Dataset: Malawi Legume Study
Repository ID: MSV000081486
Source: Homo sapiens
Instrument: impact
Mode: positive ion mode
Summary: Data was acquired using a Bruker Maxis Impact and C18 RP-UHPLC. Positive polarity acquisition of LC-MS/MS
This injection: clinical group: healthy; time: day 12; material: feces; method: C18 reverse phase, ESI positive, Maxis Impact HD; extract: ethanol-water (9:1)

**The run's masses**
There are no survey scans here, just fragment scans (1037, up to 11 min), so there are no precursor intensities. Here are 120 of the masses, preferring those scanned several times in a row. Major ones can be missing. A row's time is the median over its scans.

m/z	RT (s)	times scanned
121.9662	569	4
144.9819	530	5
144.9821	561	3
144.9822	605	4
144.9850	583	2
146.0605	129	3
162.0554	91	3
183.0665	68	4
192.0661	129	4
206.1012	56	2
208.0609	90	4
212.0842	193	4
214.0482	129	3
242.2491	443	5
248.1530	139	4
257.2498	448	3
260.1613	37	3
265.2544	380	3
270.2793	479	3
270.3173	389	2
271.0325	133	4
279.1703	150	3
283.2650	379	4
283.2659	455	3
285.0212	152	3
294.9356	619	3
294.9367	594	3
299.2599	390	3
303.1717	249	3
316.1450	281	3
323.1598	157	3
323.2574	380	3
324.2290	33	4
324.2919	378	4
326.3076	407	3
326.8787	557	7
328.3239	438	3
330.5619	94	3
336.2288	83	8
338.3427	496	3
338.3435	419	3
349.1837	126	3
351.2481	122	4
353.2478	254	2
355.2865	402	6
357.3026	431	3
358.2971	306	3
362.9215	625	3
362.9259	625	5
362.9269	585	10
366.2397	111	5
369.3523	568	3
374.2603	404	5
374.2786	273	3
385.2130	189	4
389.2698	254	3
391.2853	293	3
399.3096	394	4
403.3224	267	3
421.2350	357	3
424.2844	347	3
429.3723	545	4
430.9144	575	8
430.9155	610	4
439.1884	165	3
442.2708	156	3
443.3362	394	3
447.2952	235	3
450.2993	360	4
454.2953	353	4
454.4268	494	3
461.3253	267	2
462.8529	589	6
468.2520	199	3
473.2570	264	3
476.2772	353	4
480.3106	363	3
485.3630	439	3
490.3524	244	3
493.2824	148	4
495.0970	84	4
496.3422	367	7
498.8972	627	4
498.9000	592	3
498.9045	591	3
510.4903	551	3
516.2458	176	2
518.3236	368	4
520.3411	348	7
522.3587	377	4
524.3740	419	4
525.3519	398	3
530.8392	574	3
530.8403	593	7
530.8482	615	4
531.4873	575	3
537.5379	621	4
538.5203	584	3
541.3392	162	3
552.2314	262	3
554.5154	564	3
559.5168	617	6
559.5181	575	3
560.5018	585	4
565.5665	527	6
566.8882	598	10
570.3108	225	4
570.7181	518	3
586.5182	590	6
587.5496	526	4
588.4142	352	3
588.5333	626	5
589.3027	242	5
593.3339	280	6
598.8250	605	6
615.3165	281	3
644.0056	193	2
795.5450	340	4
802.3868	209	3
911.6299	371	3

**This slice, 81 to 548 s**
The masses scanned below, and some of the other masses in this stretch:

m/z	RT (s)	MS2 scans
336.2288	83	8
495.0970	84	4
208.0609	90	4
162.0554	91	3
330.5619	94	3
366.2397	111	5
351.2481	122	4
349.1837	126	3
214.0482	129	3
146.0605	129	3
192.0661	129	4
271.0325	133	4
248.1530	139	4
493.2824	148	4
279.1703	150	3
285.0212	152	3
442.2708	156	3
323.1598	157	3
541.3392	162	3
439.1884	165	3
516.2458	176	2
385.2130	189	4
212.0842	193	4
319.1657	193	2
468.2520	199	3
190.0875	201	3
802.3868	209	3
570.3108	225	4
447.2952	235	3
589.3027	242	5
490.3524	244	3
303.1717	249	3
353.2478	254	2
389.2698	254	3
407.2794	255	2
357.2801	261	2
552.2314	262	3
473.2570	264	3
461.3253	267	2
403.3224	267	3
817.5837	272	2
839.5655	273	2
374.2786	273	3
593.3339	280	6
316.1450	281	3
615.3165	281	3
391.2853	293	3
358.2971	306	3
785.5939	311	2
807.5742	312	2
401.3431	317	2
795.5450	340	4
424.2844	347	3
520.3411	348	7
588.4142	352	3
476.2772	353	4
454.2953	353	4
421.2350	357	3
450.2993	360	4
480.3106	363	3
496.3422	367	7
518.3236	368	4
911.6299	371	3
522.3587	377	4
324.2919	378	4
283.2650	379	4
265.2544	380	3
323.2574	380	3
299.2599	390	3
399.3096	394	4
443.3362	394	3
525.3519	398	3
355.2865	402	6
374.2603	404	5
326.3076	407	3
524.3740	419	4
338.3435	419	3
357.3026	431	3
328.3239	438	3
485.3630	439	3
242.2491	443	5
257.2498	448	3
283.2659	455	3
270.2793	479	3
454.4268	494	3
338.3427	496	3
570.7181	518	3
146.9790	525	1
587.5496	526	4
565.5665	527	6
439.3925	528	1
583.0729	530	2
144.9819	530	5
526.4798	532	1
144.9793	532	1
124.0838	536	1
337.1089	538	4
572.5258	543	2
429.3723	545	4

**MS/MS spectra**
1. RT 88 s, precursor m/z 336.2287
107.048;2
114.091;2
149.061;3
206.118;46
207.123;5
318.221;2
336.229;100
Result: Ion C18H30N3O3+, likely [M+H]+ of C18H29N3O3; structure open. Confidence 0.97. Class: Phenols.
Fragment ions: 336.229 C18H30N3O3+ precursor | 318.221 C18H28N3O2+ loss of H2O | 206.118 C12H16NO2+ | 149.061 C9H9O2+
Possible structures for C18H29N3O3 [M+H]+ (probability): 22% CC(=O)NCCCCNCCCNC(=O)CCc1ccc(O)cc1 (in silico) | 78% none of these

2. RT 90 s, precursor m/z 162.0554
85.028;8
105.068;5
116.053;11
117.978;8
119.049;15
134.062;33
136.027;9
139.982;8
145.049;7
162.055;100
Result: The ion is C9H8NO2+. Possibly formed in the source. Confidence 0.99.
Fragment ions: 162.055 C9H8NO2+ precursor | 134.062 C8H8NO+ loss of CO | 119.049 C8H7O+ loss of HNCO | 85.028 C4H5O2+ loss of C5H3N

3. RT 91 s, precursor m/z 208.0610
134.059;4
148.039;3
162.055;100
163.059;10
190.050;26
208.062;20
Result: The ion is C10H10NO4+. Confidence 1.00.
Fragment ions: 208.062 C10H10NO4+ precursor | 190.050 C10H8NO3+ loss of H2O | 162.055 C9H8NO2+ loss of CH2O2

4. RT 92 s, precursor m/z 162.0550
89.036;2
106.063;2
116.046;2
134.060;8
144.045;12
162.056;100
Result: Jineol, C9H7NO2, [M+H]+, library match (level 2). SMILES Oc1cnc2c(O)cccc2c1. (Organoheterocyclic compounds > Quinolines and derivatives).
Fragment ions: 162.056 C9H8NO2+ precursor | 144.045 C9H6NO+ loss of H2O | 134.060 C8H8NO+ loss of CO

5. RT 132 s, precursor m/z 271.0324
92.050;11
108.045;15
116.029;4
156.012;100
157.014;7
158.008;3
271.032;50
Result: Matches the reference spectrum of sulfamethizole. Formula C9H10N4O2S2, ion [M+H]+, structure Cc1nnc(NS(=O)(=O)c2ccc(N)cc2)s1. Compound class: Benzene and substituted derivatives.
Fragment ions: 271.032 C9H11N4O2S2+ precursor | 156.012 C6H6NO2S+ (*S(=O)(=O)c1ccc(N)cc1) | 116.029 C3H6N3S+ | 108.045 C6H6NO+ | 92.050 C6H6N+ (*c1ccc(N)cc1)

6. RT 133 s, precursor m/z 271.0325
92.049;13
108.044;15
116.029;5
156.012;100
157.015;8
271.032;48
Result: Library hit: sulfamethizole; C9H10N4O2S2; [M+H]+; Cc1nnc(NS(=O)(=O)c2ccc(N)cc2)s1. Belongs to Benzenoids / Benzene and substituted derivatives.
Fragment ions: 271.032 C9H11N4O2S2+ precursor | 156.012 C6H6NO2S+ (*S(=O)(=O)c1ccc(N)cc1) | 116.029 C3H6N3S+ | 108.044 C6H6NO+ | 92.049 C6H6N+ (*c1ccc(N)cc1)

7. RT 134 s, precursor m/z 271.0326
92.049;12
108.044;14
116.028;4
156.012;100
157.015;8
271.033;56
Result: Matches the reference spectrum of sulfamethizole. Formula C9H10N4O2S2, ion [M+H]+, structure Cc1nnc(NS(=O)(=O)c2ccc(N)cc2)s1. Belongs to Benzenoids > Benzene and substituted derivatives.
Fragment ions: 271.033 C9H11N4O2S2+ precursor | 156.012 C6H6NO2S+ (*S(=O)(=O)c1ccc(N)cc1) | 116.028 C3H6N3S+ | 108.044 C6H6NO+ | 92.049 C6H6N+ (*c1ccc(N)cc1)

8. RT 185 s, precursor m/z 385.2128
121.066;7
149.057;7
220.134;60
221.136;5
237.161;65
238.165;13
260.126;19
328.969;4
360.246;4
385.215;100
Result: The ion is C22H29N2O4+. Confidence 0.99.
Fragment ions: 385.215 C22H29N2O4+ precursor | 260.126 C15H18NO3+ | 237.161 C13H21N2O2+ | 220.134 C13H18NO2+ | 149.057 C4H9N2O4+ | 121.066 C8H9O+

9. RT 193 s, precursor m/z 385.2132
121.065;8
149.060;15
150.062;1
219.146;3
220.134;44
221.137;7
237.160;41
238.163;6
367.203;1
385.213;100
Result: The ion is C22H29N2O4+. Confidence 0.99.
Fragment ions: 385.213 C22H29N2O4+ precursor | 237.160 C13H21N2O2+ | 220.134 C13H18NO2+ | 149.060 C9H9O2+ | 121.065 C8H9O+

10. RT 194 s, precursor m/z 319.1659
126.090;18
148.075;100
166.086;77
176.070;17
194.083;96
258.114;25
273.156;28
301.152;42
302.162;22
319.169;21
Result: Ion C17H23N2O4+, likely [M+H]+ of C17H22N2O4; structure open. Confidence 0.92.
Fragment ions: 319.169 C17H23N2O4+ precursor | 258.114 C15H16NO3+ loss of C2H7NO | 194.083 C10H12NO3+ | 176.070 C10H10NO2+ | 166.086 C9H12NO2+ | 148.075 C9H10NO+

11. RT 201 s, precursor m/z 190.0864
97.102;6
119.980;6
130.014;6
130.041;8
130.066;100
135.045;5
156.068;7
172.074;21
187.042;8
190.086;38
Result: Ion C11H12NO2+, likely [M+H]+ of C11H11NO2; structure open. Confidence 0.93. Class: Indoles and derivatives.
Fragment ions: 190.086 C11H12NO2+ precursor | 135.045 C8H7O2+ loss of C3H5N | 130.066 C9H8N+ loss of C2H4O2
Possible structures for C11H11NO2 [M+H]+ (probability): 33% Indole-3-propionic acid, O=C(O)CCc1c[nH]c2ccccc12 | 67% none of these

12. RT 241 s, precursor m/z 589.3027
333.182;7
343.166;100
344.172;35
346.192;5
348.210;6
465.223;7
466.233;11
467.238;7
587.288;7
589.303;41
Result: Ion C33H41N4O6+, likely [M+H]+ of C33H40N4O6; structure open. Confidence 0.93. Class: Tetrapyrroles and derivatives.
Fragment ions: 589.303 C33H41N4O6+ precursor | 467.238 C30H31N2O3+ | 466.233 C26H32N3O5+ | 465.223 C30H29N2O3+ | 348.210 C22H26N3O+ | 346.192 C22H24N3O+ | 343.166 C19H23N2O4+ | 333.182 C18H25N2O4+
Possible structures for C33H40N4O6 [M+H]+ (probability): 12% CC=C1C(=Cc2[nH]c(C=C3N=C(CC4NC(=O)C(CC)=C4C)C(C)=C3CCC(=O)O)c(CCC(=O)O)c2C)NC(=O)C1C (in silico) | 88% none of these

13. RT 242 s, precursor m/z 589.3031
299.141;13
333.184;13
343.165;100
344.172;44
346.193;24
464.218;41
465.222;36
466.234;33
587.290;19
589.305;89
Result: Ion C33H41N4O6+, likely [M+H]+ of C33H40N4O6; structure open. Confidence 0.96. Class: Tetrapyrroles and derivatives.
Fragment ions: 589.305 C33H41N4O6+ precursor | 465.222 C30H29N2O3+ | 464.218 C26H30N3O5+ | 346.193 C22H24N3O+
Possible structures for C33H40N4O6 [M+H]+ (probability): 12% CC=C1C(=Cc2[nH]c(C=C3N=C(CC4NC(=O)C(CC)=C4C)C(C)=C3CCC(=O)O)c(CCC(=O)O)c2C)NC(=O)C1C (in silico) | 88% none of these

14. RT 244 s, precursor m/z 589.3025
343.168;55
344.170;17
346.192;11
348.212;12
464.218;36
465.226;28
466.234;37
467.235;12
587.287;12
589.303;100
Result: Ion C33H41N4O6+, likely [M+H]+ of C33H40N4O6; structure open. Confidence 0.96. Class: Tetrapyrroles and derivatives.
Fragment ions: 589.303 C33H41N4O6+ precursor | 466.234 C26H32N3O5+ | 465.226 C28H33O6+ | 464.218 C26H30N3O5+ | 348.212 C15H30N3O6+ | 346.192 C22H24N3O+
Possible structures for C33H40N4O6 [M+H]+ (probability): 12% CC=C1C(=Cc2[nH]c(C=C3N=C(CC4NC(=O)C(CC)=C4C)C(C)=C3CCC(=O)O)c(CCC(=O)O)c2C)NC(=O)C1C (in silico) | 88% none of these

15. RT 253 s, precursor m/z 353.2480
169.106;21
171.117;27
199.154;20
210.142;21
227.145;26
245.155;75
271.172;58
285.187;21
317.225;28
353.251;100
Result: Best ion formula, uncertain: C24H33O2+. Possibly formed in the source. Confidence 0.55.
Fragment ions: 353.251 C24H33O2+ precursor | 317.225 C24H29+ loss of 2 H2O | 285.187 C19H25O2+ loss of C5H8 | 271.172 C18H23O2+ loss of C6H10 | 245.155 C16H21O2+ | 227.145 C16H19O+ | 171.117 C13H15+

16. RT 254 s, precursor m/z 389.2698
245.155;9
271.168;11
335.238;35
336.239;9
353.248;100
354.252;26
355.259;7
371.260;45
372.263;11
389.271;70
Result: The ion is C24H37O4+. Confidence 1.00. Class: Steroids and steroid derivatives.
Fragment ions: 389.271 C24H37O4+ precursor | 371.260 C24H35O3+ loss of H2O | 353.248 C24H33O2+ loss of 2 H2O | 335.238 C24H31O+ loss of 3 H2O | 271.168 C18H23O2+ | 245.155 C16H21O2+

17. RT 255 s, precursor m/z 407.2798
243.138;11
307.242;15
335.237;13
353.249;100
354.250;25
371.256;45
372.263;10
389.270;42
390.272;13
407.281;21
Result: Tentatively 3-alpha-7-beta-12-keto, CC(CCC(=O)O)C1CCC2C3C(O)CC4CC(O)CCC4(C)C3CC(=O)C12C (C24H38O5, [M+H]+). Confidence 0.56. Class: Steroids and steroid derivatives.
Fragment ions: 407.281 C24H39O5+ precursor | 389.270 C24H37O4+ loss of H2O | 371.256 C24H35O3+ loss of 2 H2O | 353.249 C24H33O2+ loss of 3 H2O | 335.237 C24H31O+ | 307.242 C23H31+
Possible structures for C24H38O5 [M+H]+ (probability): 56% 3-alpha-7-beta-12-keto, CC(CCC(=O)O)C1CCC2C3C(O)CC4CC(O)CCC4(C)C3CC(=O)C12C | 5% 3alpha,12beta-Dihydroxy-11-oxo-5beta-cholan-24-oic Acid, CC(CCC(=O)O)C1CCC2C3CCC4CC(O)CCC4(C)C3C(=O)C(O)C12C | 4% CC(CCC(=O)O)C1CC(=O)C2C3CCC4CC(O)CCC4(C)C3CC(O)C12C | 35% none of these

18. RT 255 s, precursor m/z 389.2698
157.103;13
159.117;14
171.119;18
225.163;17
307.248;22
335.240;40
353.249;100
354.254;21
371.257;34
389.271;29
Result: Comes out with scan 17, and the two masses fit one molecule, C24H38O5, as [M+H]+ there and [M+H-H2O]+ here. That would make the ion C24H37O4+.
Fragment ions: 389.271 C24H37O4+ precursor | 371.257 C24H35O3+ loss of H2O | 353.249 C24H33O2+ loss of 2 H2O | 335.240 C24H31O+ loss of 3 H2O | 225.163 C17H21+ | 159.117 C12H15+
Possible structures (probability): 25% 3,12-Diketocholanic acid, CC(CCC(=O)O)C1CCC2C3CCC4CC(=O)CCC4(C)C3CC(=O)C12C as [M+H]+ | 7% 3,7-Diketocholanic acid, CC(CCC(=O)O)C1CCC2C3C(=O)CC4CC(=O)CCC4(C)C3CCC12C as [M+H]+ | 4% 7-Ketodeoxycholic acid, CC(CCC(=O)O)C1CCC2C3C(=O)CC4CC(O)CCC4(C)C3CC(O)C12C as [M+H-H2O]+ | 64% none of these

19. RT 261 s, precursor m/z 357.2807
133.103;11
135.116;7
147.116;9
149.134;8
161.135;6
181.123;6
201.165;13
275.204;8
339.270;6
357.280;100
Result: Formula only (level 4): ion C24H37O2+; adduct uncertain.
Fragment ions: 357.280 C24H37O2+ precursor | 339.270 C24H35O+ loss of H2O | 275.204 C18H27O2+ loss of C6H10 | 201.165 C15H21+ | 181.123 C11H17O2+ | 149.134 C11H17+ | 147.116 C11H15+ | 135.116 C10H15+ | 133.103 C10H13+

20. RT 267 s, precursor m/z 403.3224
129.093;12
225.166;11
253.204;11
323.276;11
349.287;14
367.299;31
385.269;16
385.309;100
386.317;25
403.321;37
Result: The ion is C26H43O3+. Confidence 0.94.
Fragment ions: 403.321 C26H43O3+ precursor | 385.309 C26H41O2+ loss of H2O | 367.299 C26H39O+ loss of 2 H2O | 349.287 C26H37+ loss of 3 H2O | 323.276 C24H35+

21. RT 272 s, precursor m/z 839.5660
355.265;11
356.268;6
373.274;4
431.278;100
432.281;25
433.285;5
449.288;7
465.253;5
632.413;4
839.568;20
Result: The ion is C48H80NaO10+. Confidence 1.00. Class: Steroids and steroid derivatives.
Fragment ions: 839.568 C48H80NaO10+ precursor | 465.253 C25H37O8+

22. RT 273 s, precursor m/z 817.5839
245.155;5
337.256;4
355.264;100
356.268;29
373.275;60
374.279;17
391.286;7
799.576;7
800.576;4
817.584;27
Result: The ion is C48H81O10+. Confidence 1.00. Class: Steroids and steroid derivatives.
Fragment ions: 817.584 C48H81O10+ precursor | 799.576 C48H79O9+ loss of H2O | 391.286 C24H39O4+ | 373.275 C24H37O3+ | 355.264 C24H35O2+ | 245.155 C16H21O2+

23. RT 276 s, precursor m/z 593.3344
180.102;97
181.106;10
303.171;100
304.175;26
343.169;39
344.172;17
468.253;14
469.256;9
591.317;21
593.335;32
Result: Ion C33H45N4O6+, likely [M+H]+ of C33H44N4O6; structure open. Confidence 0.97. Class: Tetrapyrroles and derivatives.
Fragment ions: 593.335 C33H45N4O6+ precursor | 469.256 C28H37O6+ | 303.171 C17H23N2O3+ | 180.102 C10H14NO2+
Possible structures for C33H44N4O6 [M+H]+ (probability): 47% Urobilinogen, CCC1=C(C)C(Cc2[nH]c(Cc3[nH]c(CC4NC(=O)C(C)=C4CC)c(C)c3CCC(=O)O)c(CCC(=O)O)c2C)NC1=O | 14% CCC1=C(C)C(Cc2[nH]c(Cc3[nH]c(CC4NC(=O)C(CC)=C4C)c(C)c3CCC(=O)O)c(CCC(=O)O)c2C)NC1=O | 39% none of these

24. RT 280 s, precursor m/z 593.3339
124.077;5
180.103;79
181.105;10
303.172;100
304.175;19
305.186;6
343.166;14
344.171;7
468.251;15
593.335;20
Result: Ion C33H45N4O6+, likely [M+H]+ of C33H44N4O6; structure open. Confidence 0.99. Class: Tetrapyrroles and derivatives.
Fragment ions: 593.335 C33H45N4O6+ precursor | 343.166 C19H23N2O4+ | 305.186 C17H25N2O3+ | 303.172 C17H23N2O3+ | 180.103 C10H14NO2+ | 124.077 C7H10NO+
Possible structures for C33H44N4O6 [M+H]+ (probability): 47% Urobilinogen, CCC1=C(C)C(Cc2[nH]c(Cc3[nH]c(CC4NC(=O)C(C)=C4CC)c(C)c3CCC(=O)O)c(CCC(=O)O)c2C)NC1=O | 14% CCC1=C(C)C(Cc2[nH]c(Cc3[nH]c(CC4NC(=O)C(CC)=C4C)c(C)c3CCC(=O)O)c(CCC(=O)O)c2C)NC1=O | 39% none of these

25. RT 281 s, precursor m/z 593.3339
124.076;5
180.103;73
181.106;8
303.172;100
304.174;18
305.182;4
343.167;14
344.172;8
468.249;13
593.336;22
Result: Ion C33H45N4O6+, likely [M+H]+ of C33H44N4O6; structure open. Confidence 0.99. Class: Tetrapyrroles and derivatives.
Fragment ions: 593.336 C33H45N4O6+ precursor | 468.249 C26H34N3O5+ | 305.182 C12H25N4O5+ | 303.172 C17H23N2O3+ | 180.103 C10H14NO2+ | 124.076 C7H10NO+
Possible structures for C33H44N4O6 [M+H]+ (probability): 47% Urobilinogen, CCC1=C(C)C(Cc2[nH]c(Cc3[nH]c(CC4NC(=O)C(C)=C4CC)c(C)c3CCC(=O)O)c(CCC(=O)O)c2C)NC1=O | 14% CCC1=C(C)C(Cc2[nH]c(Cc3[nH]c(CC4NC(=O)C(CC)=C4C)c(C)c3CCC(=O)O)c(CCC(=O)O)c2C)NC1=O | 39% none of these

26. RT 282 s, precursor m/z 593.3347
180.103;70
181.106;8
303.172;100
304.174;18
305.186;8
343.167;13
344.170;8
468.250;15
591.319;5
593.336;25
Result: Ion C33H45N4O6+, likely [M+H]+ of C33H44N4O6; structure open. Confidence 0.99. Class: Tetrapyrroles and derivatives.
Fragment ions: 593.336 C33H45N4O6+ precursor | 305.186 C17H25N2O3+ | 303.172 C17H23N2O3+ | 180.103 C10H14NO2+
Possible structures for C33H44N4O6 [M+H]+ (probability): 47% Urobilinogen, CCC1=C(C)C(Cc2[nH]c(Cc3[nH]c(CC4NC(=O)C(C)=C4CC)c(C)c3CCC(=O)O)c(CCC(=O)O)c2C)NC1=O | 14% CCC1=C(C)C(Cc2[nH]c(Cc3[nH]c(CC4NC(=O)C(CC)=C4C)c(C)c3CCC(=O)O)c(CCC(=O)O)c2C)NC1=O | 39% none of these

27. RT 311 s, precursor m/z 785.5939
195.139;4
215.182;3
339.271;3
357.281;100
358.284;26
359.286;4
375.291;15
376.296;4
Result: The ion is C48H81O8+. Confidence 1.00. Class: Steroids and steroid derivatives.
Fragment ions: 375.291 C24H39O3+ | 357.281 C24H37O2+

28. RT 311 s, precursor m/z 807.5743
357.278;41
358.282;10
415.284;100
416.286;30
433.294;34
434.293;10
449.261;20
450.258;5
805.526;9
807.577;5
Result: The ion is C48H80NaO8+. Confidence 1.00. Class: Steroids and steroid derivatives.

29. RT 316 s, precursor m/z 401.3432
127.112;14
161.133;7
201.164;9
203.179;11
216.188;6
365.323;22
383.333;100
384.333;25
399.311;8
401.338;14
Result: The ion is C27H45O2+. Confidence 0.99.
Fragment ions: 401.338 C27H45O2+ precursor | 383.333 C27H43O+ loss of H2O | 365.323 C27H41+ loss of 2 H2O | 203.179 C15H23+ | 201.164 C15H21+ | 161.133 C12H17+ | 127.112 C8H15O+
Possible structures for C27H44O2 [M+H]+ (probability): 34% alfacalcidol, C=C1C(=CC=C2CCCC3(C)C2CCC3C(C)CCCC(C)C)CC(O)CC1O | 11% cholesta-5,7-dien-3beta,25-diol, CC(CCCC(C)(C)O)C1CCC2C3=CC=C4CC(O)CCC4(C)C3CCC21C | 10% 3beta-hydroxy-5-cholesten-26-al, CC(C=O)CCCC(C)C1CCC2C3CC=C4CC(O)CCC4(C)C3CCC12C | 6% 25-epoxycholesterol, CC(CCC1OC1(C)C)C1CCC2C3CC=C4CC(O)CCC4(C)C3CCC12C | 39% none of these

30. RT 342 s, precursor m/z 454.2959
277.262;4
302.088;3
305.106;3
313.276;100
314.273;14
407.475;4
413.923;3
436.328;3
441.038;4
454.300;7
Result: Fragments are those of a lysophosphatidylethanolamine. Mass fits LPE 16:0, C21H44NO7P, as [M+H]+.
Fragment ions: 313.276 C19H37O3+

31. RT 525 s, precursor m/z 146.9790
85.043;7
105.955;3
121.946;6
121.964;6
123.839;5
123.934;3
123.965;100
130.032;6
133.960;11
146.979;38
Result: Reads as inorganic or metal-containing ion. Confidence 0.80.

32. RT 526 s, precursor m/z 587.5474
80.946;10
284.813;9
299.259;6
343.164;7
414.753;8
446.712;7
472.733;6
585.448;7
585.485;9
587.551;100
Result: Best ion formula, uncertain: C36H72N2NaO2+. Another ion of the same compound would help confirm this.

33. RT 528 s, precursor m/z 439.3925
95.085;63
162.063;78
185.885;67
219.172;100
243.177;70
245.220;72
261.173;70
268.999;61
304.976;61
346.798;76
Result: Best ion formula, uncertain: C31H51O+. This scan alone may not settle the call.

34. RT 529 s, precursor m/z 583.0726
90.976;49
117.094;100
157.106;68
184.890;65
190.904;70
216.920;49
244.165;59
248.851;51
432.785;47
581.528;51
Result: Reads as inorganic or metal-containing ion. This scan alone may not settle the call. Confidence 0.77.

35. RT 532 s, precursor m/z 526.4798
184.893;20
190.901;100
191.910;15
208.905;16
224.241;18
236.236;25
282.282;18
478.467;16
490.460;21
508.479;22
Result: The ion is C32H64NO4+. This scan alone may not settle the call. Some main peaks are unassigned, so the spectrum may be mixed.

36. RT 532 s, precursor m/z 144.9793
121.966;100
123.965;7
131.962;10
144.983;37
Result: Reads as inorganic or metal-containing ion. Confidence 0.80.

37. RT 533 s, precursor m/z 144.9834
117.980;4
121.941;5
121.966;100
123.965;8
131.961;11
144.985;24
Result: Reads as inorganic or metal-containing ion. Confidence 0.80.

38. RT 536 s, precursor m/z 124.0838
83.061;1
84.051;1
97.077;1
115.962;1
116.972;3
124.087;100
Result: No annotation.

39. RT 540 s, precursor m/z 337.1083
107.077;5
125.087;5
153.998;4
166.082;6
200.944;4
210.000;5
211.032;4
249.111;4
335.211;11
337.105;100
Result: Best ion formula, uncertain: C18H18NaO5+. This scan alone may not settle the call.

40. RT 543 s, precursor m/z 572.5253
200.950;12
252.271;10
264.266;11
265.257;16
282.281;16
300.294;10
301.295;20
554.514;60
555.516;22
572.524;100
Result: Tentatively the lipid Cer 34:0;O4 (C34H69NO5, [M+H]+). Confidence 0.58.
Fragment ions: 572.524 C34H70NO5+ precursor | 554.514 C34H68NO4+ loss of H2O | 282.281 C18H36NO+ | 252.271 C17H34N+

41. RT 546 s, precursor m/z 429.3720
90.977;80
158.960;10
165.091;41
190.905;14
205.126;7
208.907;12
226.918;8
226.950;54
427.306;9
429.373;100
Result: The ion is C29H49O2+. This scan alone may not settle the call.

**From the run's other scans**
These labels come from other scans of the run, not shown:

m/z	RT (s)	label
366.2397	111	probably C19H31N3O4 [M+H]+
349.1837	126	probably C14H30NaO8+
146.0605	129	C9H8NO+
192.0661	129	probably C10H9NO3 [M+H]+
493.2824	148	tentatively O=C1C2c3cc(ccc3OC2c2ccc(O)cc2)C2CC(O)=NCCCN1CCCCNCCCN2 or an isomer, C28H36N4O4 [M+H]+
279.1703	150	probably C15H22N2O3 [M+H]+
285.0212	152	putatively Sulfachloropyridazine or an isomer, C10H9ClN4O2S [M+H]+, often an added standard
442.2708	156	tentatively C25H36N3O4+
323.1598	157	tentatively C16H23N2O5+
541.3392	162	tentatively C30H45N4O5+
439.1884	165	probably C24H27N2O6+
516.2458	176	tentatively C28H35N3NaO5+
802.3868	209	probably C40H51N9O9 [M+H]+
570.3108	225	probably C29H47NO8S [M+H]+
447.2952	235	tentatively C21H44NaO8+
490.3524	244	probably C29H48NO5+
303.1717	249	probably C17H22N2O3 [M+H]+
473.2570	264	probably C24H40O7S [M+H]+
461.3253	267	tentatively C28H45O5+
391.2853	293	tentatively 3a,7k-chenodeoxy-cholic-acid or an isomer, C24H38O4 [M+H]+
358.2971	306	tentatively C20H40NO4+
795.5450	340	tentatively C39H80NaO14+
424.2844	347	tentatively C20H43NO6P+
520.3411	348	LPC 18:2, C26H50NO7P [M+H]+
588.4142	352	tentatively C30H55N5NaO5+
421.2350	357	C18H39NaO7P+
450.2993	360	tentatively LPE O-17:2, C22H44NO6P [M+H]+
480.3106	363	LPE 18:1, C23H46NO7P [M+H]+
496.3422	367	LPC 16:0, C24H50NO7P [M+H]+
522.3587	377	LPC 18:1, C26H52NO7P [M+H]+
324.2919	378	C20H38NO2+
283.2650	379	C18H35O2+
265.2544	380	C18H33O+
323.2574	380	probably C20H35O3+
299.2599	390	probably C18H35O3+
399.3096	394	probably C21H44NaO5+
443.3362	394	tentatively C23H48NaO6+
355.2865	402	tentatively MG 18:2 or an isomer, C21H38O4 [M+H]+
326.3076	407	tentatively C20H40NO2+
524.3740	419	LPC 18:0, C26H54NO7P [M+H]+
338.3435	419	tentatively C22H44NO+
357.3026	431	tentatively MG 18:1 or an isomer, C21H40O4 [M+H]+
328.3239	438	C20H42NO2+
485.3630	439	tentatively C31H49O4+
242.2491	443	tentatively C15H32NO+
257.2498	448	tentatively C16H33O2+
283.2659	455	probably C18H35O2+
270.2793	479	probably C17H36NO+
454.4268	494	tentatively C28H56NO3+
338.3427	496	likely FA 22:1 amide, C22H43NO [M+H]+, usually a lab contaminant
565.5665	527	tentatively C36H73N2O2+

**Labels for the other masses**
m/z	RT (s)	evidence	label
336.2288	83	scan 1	probably C18H29N3O3 [M+H]+
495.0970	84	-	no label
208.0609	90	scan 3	C10H10NO4+
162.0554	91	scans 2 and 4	putatively Jineol, C9H7NO2 [M+H]+
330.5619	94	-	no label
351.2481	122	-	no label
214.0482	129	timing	probably [M+Na]+ of the molecule that gives 192.0661 (C10H9NO3)
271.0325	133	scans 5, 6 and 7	putatively sulfamethizole, C9H10N4O2S2 [M+H]+, often an added standard
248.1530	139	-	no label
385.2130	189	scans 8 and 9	C22H29N2O4+
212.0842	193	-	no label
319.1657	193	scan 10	probably C17H22N2O4 [M+H]+
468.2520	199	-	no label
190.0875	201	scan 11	probably C11H11NO2 [M+H]+
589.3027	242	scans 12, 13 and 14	probably C33H40N4O6 [M+H]+
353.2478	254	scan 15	tentatively C24H33O2+
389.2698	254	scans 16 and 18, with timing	probably [M+H-H2O]+ of the molecule that gives 407.2794 (tentatively 3-alpha-7-beta-12-keto)
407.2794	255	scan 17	tentatively 3-alpha-7-beta-12-keto, C24H38O5 [M+H]+
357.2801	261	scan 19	C24H37O2+
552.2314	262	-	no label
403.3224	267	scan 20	C26H43O3+
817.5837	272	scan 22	C48H81O10+
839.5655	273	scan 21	C48H80NaO10+
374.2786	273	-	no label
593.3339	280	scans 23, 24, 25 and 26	probably C33H44N4O6 [M+H]+
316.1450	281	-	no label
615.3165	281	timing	probably [M+Na]+ of the molecule that gives 593.3339 (C33H44N4O6)
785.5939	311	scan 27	C48H81O8+
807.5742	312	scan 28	C48H80NaO8+
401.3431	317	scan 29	C27H45O2+
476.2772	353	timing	probably [M+Na]+ of the molecule that gives 454.2953 (LPE 16:0)
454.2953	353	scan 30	LPE 16:0, C21H44NO7P [M+H]+
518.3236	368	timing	probably [M+Na]+ of the molecule that gives 496.3422 (LPC 16:0)
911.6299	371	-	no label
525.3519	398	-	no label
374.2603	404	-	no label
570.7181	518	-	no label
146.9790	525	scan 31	probably an inorganic or metal-containing ion
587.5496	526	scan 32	tentatively C36H72N2NaO2+
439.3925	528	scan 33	tentatively C31H51O+
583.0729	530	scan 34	probably an inorganic or metal-containing ion
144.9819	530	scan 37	probably an inorganic or metal-containing ion
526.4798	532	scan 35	probably C32H64NO4+ (the spectrum may be mixed)
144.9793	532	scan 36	probably an inorganic or metal-containing ion
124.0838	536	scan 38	no label
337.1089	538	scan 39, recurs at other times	tentatively C18H18NaO5+ (perhaps background, or a peak's tail)
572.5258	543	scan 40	tentatively Cer 34:0;O4, C34H69NO5 [M+H]+
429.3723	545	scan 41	probably C29H49O2+

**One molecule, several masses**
- At 129 s, 2 masses probably come from one molecule, C10H9NO3: 192.0661 [M+H]+ and 214.0482 [M+Na]+.
- At 255 s, 2 masses probably come from one molecule, tentatively 3-alpha-7-beta-12-keto (C24H38O5): 407.2794 [M+H]+ and 389.2698 [M+H-H2O]+.
- At 280 s, 2 masses probably come from one molecule, C33H44N4O6: 593.3339 [M+H]+ and 615.3165 [M+Na]+.
- At 353 s, 2 masses probably come from one molecule, LPE 16:0 (C21H44NO7P): 454.2953 [M+H]+ and 476.2772 [M+Na]+.
- At 367 s, 2 masses probably come from one molecule, LPC 16:0 (C24H50NO7P): 496.3422 [M+H]+ and 518.3236 [M+Na]+.